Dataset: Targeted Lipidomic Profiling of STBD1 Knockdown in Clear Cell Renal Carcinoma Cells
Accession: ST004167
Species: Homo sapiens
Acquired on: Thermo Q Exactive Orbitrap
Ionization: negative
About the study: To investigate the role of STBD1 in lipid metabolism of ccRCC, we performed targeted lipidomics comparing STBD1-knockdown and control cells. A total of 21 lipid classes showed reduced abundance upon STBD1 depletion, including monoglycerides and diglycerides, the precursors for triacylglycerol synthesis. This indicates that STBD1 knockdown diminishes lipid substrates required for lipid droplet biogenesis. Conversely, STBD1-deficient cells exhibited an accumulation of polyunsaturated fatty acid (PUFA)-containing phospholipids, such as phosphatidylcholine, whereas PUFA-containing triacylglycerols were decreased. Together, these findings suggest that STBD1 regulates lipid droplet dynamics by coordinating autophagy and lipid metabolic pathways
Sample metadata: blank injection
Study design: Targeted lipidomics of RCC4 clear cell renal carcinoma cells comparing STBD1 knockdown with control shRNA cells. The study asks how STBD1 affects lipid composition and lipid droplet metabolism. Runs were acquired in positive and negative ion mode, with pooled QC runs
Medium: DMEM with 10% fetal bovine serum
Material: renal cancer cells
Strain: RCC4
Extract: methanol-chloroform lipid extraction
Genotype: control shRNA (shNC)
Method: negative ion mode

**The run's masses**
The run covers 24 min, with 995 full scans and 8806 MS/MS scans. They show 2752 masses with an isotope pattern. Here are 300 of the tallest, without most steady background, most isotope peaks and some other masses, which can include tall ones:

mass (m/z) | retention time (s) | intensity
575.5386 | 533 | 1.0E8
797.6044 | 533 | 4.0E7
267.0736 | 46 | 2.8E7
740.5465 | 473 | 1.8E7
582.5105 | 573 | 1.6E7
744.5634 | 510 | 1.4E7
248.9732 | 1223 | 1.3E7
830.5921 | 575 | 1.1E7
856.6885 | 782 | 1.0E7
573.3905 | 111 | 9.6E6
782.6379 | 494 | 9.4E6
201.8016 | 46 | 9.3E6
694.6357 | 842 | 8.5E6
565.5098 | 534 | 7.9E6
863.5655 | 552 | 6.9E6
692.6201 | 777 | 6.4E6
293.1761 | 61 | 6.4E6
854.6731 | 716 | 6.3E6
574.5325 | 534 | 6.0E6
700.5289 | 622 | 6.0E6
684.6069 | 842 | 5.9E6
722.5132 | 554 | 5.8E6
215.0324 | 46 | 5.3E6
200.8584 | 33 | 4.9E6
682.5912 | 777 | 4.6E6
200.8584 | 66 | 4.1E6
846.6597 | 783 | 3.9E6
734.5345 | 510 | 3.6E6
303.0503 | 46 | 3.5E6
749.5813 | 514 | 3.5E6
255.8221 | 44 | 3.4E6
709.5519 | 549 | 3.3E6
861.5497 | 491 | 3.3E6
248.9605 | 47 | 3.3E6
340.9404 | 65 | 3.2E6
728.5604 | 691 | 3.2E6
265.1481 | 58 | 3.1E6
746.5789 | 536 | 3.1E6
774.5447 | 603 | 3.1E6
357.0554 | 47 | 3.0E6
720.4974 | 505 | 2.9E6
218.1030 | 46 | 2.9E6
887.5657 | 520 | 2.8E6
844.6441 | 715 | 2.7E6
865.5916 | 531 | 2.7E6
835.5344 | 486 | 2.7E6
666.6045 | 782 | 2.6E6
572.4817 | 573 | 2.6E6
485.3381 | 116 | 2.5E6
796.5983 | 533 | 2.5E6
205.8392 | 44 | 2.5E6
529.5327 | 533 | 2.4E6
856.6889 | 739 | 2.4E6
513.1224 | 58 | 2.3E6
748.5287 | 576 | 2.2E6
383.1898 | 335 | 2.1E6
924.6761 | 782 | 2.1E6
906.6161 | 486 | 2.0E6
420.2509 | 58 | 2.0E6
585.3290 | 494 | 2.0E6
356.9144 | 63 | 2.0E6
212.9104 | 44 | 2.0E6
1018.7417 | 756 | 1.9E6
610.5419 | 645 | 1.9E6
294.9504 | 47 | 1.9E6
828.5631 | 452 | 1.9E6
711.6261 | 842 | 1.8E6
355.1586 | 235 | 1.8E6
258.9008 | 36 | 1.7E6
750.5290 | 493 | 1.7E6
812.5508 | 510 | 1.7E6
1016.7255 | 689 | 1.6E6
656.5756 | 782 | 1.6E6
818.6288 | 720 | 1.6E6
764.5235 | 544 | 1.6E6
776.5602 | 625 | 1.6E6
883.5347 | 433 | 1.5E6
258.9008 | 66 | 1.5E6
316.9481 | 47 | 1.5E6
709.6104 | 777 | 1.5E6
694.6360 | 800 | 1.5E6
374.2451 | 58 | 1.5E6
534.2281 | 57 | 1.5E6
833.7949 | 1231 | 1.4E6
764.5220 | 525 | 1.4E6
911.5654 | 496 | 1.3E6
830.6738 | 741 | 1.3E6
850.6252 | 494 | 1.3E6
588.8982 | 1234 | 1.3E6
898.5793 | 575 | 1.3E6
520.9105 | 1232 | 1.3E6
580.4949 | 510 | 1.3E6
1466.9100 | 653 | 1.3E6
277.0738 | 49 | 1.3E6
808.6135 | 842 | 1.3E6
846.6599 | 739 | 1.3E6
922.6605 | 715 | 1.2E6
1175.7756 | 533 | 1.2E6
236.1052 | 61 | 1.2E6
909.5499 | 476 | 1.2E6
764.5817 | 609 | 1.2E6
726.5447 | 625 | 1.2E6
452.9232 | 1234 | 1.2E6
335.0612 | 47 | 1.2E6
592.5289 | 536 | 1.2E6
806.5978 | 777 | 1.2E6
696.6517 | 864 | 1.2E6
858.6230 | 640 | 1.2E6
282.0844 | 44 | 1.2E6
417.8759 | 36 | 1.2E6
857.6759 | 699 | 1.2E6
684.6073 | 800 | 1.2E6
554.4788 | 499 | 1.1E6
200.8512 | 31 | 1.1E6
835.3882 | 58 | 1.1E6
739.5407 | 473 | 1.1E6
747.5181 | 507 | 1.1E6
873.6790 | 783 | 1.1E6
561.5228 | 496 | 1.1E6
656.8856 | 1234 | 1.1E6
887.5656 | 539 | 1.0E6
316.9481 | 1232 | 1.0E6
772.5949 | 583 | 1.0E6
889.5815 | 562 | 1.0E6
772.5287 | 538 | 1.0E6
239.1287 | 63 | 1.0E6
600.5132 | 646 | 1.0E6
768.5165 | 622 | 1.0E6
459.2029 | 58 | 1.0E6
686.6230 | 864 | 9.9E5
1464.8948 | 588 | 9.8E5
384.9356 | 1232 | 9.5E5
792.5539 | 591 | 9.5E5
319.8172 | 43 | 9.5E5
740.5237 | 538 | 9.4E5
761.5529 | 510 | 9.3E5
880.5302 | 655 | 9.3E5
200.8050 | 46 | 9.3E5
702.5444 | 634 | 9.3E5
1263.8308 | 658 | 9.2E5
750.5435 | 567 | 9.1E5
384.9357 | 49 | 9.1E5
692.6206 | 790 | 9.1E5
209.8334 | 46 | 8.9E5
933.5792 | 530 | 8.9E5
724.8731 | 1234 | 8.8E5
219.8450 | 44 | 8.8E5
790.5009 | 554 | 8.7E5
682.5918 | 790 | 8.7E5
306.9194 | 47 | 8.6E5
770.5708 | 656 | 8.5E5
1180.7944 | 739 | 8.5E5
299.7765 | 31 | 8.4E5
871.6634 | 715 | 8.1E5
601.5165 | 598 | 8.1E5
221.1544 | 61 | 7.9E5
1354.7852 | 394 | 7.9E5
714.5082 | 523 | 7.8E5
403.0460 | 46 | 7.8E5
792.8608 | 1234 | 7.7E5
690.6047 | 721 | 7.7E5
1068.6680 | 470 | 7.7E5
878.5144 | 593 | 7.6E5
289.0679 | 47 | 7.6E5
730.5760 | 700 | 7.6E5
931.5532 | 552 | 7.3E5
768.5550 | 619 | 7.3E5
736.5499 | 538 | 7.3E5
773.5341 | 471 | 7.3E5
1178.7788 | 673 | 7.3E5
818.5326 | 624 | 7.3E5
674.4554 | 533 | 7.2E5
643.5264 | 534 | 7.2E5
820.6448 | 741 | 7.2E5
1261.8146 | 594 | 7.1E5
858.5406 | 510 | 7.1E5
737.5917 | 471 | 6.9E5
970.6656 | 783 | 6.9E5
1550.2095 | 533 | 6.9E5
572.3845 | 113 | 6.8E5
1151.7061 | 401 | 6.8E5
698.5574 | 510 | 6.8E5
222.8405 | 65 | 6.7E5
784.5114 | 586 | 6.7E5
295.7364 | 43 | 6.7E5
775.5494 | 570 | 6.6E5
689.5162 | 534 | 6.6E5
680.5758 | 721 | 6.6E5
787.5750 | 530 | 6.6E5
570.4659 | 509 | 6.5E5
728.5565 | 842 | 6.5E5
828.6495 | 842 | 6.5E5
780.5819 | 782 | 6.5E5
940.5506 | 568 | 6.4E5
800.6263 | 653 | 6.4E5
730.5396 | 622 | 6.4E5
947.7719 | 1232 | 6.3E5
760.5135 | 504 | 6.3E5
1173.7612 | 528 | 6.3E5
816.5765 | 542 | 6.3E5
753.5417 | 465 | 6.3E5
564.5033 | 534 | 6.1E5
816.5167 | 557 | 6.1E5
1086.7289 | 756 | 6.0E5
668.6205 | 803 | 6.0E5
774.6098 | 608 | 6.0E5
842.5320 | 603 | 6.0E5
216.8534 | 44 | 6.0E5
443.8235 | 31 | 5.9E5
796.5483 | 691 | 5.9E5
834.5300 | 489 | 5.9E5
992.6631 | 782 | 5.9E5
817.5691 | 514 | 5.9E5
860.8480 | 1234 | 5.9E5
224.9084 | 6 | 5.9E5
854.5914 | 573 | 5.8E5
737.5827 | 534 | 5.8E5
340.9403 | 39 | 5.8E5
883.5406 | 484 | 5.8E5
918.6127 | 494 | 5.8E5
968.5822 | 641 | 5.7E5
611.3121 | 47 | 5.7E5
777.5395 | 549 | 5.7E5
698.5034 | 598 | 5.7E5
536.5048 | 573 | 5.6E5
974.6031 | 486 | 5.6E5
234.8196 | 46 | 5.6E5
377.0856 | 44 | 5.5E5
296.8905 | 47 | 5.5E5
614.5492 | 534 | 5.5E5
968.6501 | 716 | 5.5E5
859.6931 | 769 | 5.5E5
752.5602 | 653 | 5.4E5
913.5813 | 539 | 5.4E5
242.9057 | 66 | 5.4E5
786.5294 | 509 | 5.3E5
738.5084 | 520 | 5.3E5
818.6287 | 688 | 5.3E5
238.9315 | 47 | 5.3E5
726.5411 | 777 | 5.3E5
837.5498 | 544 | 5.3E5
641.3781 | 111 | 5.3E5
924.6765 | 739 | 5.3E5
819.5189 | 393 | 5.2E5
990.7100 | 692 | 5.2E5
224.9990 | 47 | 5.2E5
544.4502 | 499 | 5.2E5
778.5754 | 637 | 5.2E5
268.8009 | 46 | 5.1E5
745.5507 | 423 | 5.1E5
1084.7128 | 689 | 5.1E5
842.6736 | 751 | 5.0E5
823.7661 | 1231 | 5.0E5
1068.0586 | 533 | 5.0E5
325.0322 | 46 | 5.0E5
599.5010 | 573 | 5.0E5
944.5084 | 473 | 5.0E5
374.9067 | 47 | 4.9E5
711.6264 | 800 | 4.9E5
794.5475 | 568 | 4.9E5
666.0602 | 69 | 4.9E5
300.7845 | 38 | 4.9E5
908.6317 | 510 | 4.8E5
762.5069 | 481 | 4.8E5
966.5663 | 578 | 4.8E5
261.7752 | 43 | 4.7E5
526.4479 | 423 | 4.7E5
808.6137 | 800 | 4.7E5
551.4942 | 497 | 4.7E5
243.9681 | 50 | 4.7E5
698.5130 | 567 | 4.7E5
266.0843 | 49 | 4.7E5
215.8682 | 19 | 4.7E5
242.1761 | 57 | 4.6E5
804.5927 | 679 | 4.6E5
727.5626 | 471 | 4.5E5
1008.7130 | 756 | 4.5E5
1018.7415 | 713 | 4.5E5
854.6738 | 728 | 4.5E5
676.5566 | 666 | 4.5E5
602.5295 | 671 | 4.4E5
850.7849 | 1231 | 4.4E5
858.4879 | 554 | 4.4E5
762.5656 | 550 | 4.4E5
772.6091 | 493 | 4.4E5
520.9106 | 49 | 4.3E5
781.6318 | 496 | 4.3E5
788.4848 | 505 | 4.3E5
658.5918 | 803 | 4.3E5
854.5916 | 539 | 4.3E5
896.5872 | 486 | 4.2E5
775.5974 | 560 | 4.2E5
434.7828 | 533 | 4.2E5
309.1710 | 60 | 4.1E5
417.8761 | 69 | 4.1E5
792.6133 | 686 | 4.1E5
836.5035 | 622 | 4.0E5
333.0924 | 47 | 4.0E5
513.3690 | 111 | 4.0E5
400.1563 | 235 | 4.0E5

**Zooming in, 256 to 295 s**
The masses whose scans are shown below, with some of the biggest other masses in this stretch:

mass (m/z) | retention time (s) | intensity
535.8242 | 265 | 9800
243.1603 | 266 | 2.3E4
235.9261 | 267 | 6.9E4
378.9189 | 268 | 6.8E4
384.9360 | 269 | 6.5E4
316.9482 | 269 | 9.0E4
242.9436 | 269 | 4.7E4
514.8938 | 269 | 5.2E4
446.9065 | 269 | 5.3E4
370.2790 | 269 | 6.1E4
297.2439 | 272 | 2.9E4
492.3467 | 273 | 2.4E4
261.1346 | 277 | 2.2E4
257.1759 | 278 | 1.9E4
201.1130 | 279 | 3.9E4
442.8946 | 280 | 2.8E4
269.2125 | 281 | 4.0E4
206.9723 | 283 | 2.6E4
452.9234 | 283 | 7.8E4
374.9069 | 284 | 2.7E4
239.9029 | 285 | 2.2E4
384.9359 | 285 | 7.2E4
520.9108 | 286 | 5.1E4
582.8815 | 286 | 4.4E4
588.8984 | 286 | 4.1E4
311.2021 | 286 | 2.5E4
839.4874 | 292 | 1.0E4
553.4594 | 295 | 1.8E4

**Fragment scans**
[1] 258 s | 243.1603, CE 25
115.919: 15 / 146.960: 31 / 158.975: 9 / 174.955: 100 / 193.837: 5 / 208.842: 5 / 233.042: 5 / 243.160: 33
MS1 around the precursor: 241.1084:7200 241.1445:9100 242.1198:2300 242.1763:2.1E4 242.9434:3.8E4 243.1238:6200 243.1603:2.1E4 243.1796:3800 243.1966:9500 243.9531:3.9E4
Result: Tentative composition C13H23O4-. Much of the strong signal is not assigned to this ion. The spectrum may be mixed.

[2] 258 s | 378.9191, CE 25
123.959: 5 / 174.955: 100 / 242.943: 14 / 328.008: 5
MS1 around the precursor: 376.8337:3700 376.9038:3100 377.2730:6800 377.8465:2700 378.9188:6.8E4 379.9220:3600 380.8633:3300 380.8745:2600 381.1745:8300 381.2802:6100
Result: Likely inorganic or metal-containing ion.

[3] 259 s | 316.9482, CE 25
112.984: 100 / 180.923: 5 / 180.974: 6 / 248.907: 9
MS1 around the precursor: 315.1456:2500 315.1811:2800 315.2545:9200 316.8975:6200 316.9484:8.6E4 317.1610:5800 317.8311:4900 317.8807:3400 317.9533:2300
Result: Likely inorganic or metal-containing ion.

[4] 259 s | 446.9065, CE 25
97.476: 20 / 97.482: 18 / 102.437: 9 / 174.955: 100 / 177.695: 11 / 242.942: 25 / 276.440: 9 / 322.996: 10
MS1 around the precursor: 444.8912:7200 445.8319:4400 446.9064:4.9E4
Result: Likely inorganic or metal-containing ion. A better scan would help confirm this.

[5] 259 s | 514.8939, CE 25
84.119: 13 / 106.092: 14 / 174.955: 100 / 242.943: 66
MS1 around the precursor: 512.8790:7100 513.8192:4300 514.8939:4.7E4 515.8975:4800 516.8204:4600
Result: Likely inorganic or metal-containing ion.

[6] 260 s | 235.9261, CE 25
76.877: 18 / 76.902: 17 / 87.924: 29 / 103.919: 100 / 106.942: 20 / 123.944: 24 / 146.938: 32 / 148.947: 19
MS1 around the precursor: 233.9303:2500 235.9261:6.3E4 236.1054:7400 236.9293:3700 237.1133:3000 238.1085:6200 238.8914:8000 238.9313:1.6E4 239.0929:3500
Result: Likely inorganic or metal-containing ion.

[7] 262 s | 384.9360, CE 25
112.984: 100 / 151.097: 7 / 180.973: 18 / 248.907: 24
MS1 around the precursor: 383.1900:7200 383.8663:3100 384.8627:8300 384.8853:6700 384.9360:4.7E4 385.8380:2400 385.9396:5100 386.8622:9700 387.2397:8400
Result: Likely salt cluster ion: C6O6F9Na2-.

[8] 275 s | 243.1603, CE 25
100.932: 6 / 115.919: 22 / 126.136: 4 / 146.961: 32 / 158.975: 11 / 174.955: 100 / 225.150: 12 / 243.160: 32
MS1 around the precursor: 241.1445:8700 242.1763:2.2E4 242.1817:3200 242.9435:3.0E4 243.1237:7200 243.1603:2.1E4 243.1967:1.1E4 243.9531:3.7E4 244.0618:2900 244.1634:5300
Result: Tentative composition C13H23O4-. Much of the strong signal is not assigned to this ion. The spectrum may be mixed.

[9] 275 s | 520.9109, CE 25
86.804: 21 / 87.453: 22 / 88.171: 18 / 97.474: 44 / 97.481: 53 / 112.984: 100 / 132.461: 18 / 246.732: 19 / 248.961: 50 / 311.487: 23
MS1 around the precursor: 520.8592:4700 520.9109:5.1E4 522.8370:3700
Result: Likely inorganic or metal-containing ion. A better scan would help confirm this.

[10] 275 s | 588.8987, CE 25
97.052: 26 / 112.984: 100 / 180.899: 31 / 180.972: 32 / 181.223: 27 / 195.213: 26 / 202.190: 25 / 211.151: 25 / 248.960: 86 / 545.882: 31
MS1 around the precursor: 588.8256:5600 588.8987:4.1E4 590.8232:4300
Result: Likely inorganic or metal-containing ion.

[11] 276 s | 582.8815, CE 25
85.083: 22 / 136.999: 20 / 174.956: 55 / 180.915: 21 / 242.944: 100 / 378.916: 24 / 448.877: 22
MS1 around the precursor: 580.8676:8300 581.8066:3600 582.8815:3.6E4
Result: Likely inorganic or metal-containing ion.

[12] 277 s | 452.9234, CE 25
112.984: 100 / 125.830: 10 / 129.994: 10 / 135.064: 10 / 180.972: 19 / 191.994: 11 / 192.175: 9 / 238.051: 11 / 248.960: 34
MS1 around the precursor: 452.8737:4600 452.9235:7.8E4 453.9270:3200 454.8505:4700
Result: Likely inorganic or metal-containing ion.

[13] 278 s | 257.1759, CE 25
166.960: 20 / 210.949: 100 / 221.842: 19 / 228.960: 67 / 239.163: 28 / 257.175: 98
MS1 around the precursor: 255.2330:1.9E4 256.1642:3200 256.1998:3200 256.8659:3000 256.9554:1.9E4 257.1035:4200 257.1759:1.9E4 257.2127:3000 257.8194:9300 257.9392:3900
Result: Tentative composition C14H25O4-. Much of the strong signal is not assigned to this ion. The spectrum may be mixed.

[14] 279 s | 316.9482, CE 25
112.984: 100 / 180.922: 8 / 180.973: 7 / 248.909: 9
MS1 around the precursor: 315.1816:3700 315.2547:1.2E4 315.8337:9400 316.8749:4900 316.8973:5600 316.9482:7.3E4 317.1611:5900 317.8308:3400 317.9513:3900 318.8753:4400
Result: Likely inorganic or metal-containing ion.

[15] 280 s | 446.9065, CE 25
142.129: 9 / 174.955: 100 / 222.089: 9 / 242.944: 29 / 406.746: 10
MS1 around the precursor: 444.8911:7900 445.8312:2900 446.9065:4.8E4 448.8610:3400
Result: Likely inorganic or metal-containing ion.

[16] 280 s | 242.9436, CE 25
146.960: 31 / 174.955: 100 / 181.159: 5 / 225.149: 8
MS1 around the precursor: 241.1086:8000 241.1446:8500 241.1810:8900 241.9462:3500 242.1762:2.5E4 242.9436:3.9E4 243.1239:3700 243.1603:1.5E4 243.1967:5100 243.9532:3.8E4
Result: Likely inorganic or metal-containing ion. A better scan would help confirm this.

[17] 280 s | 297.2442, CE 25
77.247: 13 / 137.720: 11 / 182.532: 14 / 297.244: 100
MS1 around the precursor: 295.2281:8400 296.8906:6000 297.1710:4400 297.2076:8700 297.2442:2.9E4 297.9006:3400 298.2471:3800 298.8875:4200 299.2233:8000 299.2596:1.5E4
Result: Tentative composition C18H33O3-. A better scan would help confirm this.

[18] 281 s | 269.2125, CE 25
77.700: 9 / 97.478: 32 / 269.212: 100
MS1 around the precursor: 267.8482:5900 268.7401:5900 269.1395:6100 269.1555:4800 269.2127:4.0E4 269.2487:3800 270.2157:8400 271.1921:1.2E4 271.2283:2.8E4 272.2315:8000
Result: Composition C16H29O3-; not identified further. A better scan would help confirm this.

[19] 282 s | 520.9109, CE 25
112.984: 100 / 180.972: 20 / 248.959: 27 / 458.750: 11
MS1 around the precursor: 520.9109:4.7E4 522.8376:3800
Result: Likely inorganic or metal-containing ion.

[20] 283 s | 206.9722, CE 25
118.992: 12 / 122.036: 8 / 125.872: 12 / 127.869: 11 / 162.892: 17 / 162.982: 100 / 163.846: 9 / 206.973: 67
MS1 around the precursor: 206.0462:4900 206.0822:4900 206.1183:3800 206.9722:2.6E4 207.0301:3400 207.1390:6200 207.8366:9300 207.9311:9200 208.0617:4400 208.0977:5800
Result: Likely inorganic or metal-containing ion.

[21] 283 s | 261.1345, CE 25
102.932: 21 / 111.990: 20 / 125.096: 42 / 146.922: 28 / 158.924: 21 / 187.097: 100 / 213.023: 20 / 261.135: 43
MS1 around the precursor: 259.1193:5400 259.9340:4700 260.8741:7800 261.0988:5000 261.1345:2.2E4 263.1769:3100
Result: Tentative composition C12H21O6-.

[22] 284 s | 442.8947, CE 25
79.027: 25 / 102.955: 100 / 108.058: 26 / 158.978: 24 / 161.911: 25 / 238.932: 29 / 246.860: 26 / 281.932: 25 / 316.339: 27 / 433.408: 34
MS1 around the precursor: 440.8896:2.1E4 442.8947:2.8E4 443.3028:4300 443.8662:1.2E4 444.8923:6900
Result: Likely inorganic or metal-containing ion.

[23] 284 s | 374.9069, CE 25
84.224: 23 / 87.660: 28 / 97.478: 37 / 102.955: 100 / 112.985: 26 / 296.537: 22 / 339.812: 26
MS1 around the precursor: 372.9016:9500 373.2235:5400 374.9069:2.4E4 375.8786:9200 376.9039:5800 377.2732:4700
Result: Likely salt cluster ion: C5H5O10ClNa5-. A better scan would help confirm this.

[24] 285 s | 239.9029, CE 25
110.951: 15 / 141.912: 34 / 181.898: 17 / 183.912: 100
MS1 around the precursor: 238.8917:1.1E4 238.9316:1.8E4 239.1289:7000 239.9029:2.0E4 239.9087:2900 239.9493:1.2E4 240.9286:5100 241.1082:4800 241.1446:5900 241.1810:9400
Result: Likely inorganic or metal-containing ion.

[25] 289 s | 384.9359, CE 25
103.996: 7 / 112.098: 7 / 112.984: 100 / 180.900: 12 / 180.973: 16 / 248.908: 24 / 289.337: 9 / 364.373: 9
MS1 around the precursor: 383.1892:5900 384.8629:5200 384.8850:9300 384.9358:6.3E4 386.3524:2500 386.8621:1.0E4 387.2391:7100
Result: Likely salt cluster ion: C6O6F9Na2-.

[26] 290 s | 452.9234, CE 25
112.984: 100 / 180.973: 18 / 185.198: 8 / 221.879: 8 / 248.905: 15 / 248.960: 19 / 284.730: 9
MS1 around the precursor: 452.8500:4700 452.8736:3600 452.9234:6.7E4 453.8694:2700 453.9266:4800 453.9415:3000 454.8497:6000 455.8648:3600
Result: Likely inorganic or metal-containing ion.

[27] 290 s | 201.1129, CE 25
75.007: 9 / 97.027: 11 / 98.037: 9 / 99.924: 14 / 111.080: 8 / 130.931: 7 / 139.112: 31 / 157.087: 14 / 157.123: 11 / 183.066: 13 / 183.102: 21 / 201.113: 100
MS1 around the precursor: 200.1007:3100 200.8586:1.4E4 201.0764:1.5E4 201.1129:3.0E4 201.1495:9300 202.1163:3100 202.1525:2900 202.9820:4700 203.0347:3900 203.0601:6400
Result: Tentative composition C10H17O4-. A better scan would help confirm this. The spectrum may be mixed.
Peak assignments:
  m/z 201.113 precursor
  m/z 183.102 C10H15O3- (H2O lost)
  m/z 157.123 C9H17O2- (CO2 lost)
  m/z 157.087 C8H13O3- (C2H4O lost)
  m/z 139.112 C9H15O- (CH2O3 lost)

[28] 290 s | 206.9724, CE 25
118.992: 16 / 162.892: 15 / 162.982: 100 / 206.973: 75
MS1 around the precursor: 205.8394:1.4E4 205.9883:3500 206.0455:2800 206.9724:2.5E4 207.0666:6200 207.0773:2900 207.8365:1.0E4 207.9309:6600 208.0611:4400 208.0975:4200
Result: Likely inorganic or metal-containing ion.

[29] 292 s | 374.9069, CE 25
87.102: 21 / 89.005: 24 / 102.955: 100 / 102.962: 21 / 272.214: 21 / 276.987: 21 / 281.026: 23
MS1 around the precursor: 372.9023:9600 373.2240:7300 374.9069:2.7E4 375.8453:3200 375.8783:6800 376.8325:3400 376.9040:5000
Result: Likely salt cluster ion: C5H5O10ClNa5-. A better scan would help confirm this.

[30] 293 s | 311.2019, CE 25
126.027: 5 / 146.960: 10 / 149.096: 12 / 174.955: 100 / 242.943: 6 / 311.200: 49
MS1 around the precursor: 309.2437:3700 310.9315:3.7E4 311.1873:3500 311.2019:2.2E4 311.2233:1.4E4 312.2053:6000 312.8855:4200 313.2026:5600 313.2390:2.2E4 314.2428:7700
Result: Tentative composition C21H27O2-. Much of the strong signal is not assigned to this ion. The spectrum may be mixed.

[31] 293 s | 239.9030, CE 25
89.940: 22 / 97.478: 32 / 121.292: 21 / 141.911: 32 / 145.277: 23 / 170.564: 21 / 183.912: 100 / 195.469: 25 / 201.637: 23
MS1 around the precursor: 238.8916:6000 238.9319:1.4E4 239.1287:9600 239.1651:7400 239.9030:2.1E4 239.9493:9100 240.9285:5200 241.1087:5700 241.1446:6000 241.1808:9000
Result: Likely inorganic or metal-containing ion. A better scan would help confirm this.

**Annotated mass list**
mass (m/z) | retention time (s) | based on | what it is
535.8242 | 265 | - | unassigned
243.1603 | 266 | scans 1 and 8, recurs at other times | tentatively C13H23O4- (the spectrum may be mixed) (perhaps background, or a peak's tail)
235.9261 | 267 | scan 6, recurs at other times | probably an inorganic or metal-containing ion (perhaps background, or a peak's tail)
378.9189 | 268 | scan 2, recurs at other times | probably an inorganic or metal-containing ion (perhaps background, or a peak's tail)
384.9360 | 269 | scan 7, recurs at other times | probably a salt cluster ion (perhaps background, or a peak's tail)
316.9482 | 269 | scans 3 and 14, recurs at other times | probably an inorganic or metal-containing ion (perhaps background, or a peak's tail)
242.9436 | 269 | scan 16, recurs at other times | probably an inorganic or metal-containing ion (perhaps background, or a peak's tail)
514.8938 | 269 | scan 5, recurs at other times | probably an inorganic or metal-containing ion (perhaps background, or a peak's tail)
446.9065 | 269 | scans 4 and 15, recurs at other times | probably an inorganic or metal-containing ion (perhaps background, or a peak's tail)
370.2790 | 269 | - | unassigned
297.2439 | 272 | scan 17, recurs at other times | tentatively C18H33O3- (perhaps background, or a peak's tail)
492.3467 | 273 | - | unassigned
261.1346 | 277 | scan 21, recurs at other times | tentatively C12H21O6- (perhaps background, or a peak's tail)
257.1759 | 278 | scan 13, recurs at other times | tentatively C14H25O4- (the spectrum may be mixed) (perhaps background, or a peak's tail)
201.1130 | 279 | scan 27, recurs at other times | tentatively C10H17O4- (the spectrum may be mixed) (perhaps background, or a peak's tail)
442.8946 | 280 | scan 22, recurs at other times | probably an inorganic or metal-containing ion (perhaps background, or a peak's tail)
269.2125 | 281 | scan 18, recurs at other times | probably C16H29O3- (perhaps background, or a peak's tail)
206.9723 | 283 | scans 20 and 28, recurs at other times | probably an inorganic or metal-containing ion (perhaps background, or a peak's tail)
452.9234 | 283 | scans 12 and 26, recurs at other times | probably an inorganic or metal-containing ion (perhaps background, or a peak's tail)
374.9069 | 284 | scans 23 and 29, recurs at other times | probably a salt cluster ion (perhaps background, or a peak's tail)
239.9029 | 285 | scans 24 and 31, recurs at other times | probably an inorganic or metal-containing ion (perhaps background, or a peak's tail)
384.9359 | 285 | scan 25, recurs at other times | probably a salt cluster ion (perhaps background, or a peak's tail)
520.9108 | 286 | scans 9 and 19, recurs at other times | probably an inorganic or metal-containing ion (perhaps background, or a peak's tail)
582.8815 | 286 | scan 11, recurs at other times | probably an inorganic or metal-containing ion (perhaps background, or a peak's tail)
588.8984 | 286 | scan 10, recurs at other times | probably an inorganic or metal-containing ion (perhaps background, or a peak's tail)
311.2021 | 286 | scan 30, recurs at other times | tentatively C21H27O2- (the spectrum may be mixed) (perhaps background, or a peak's tail)
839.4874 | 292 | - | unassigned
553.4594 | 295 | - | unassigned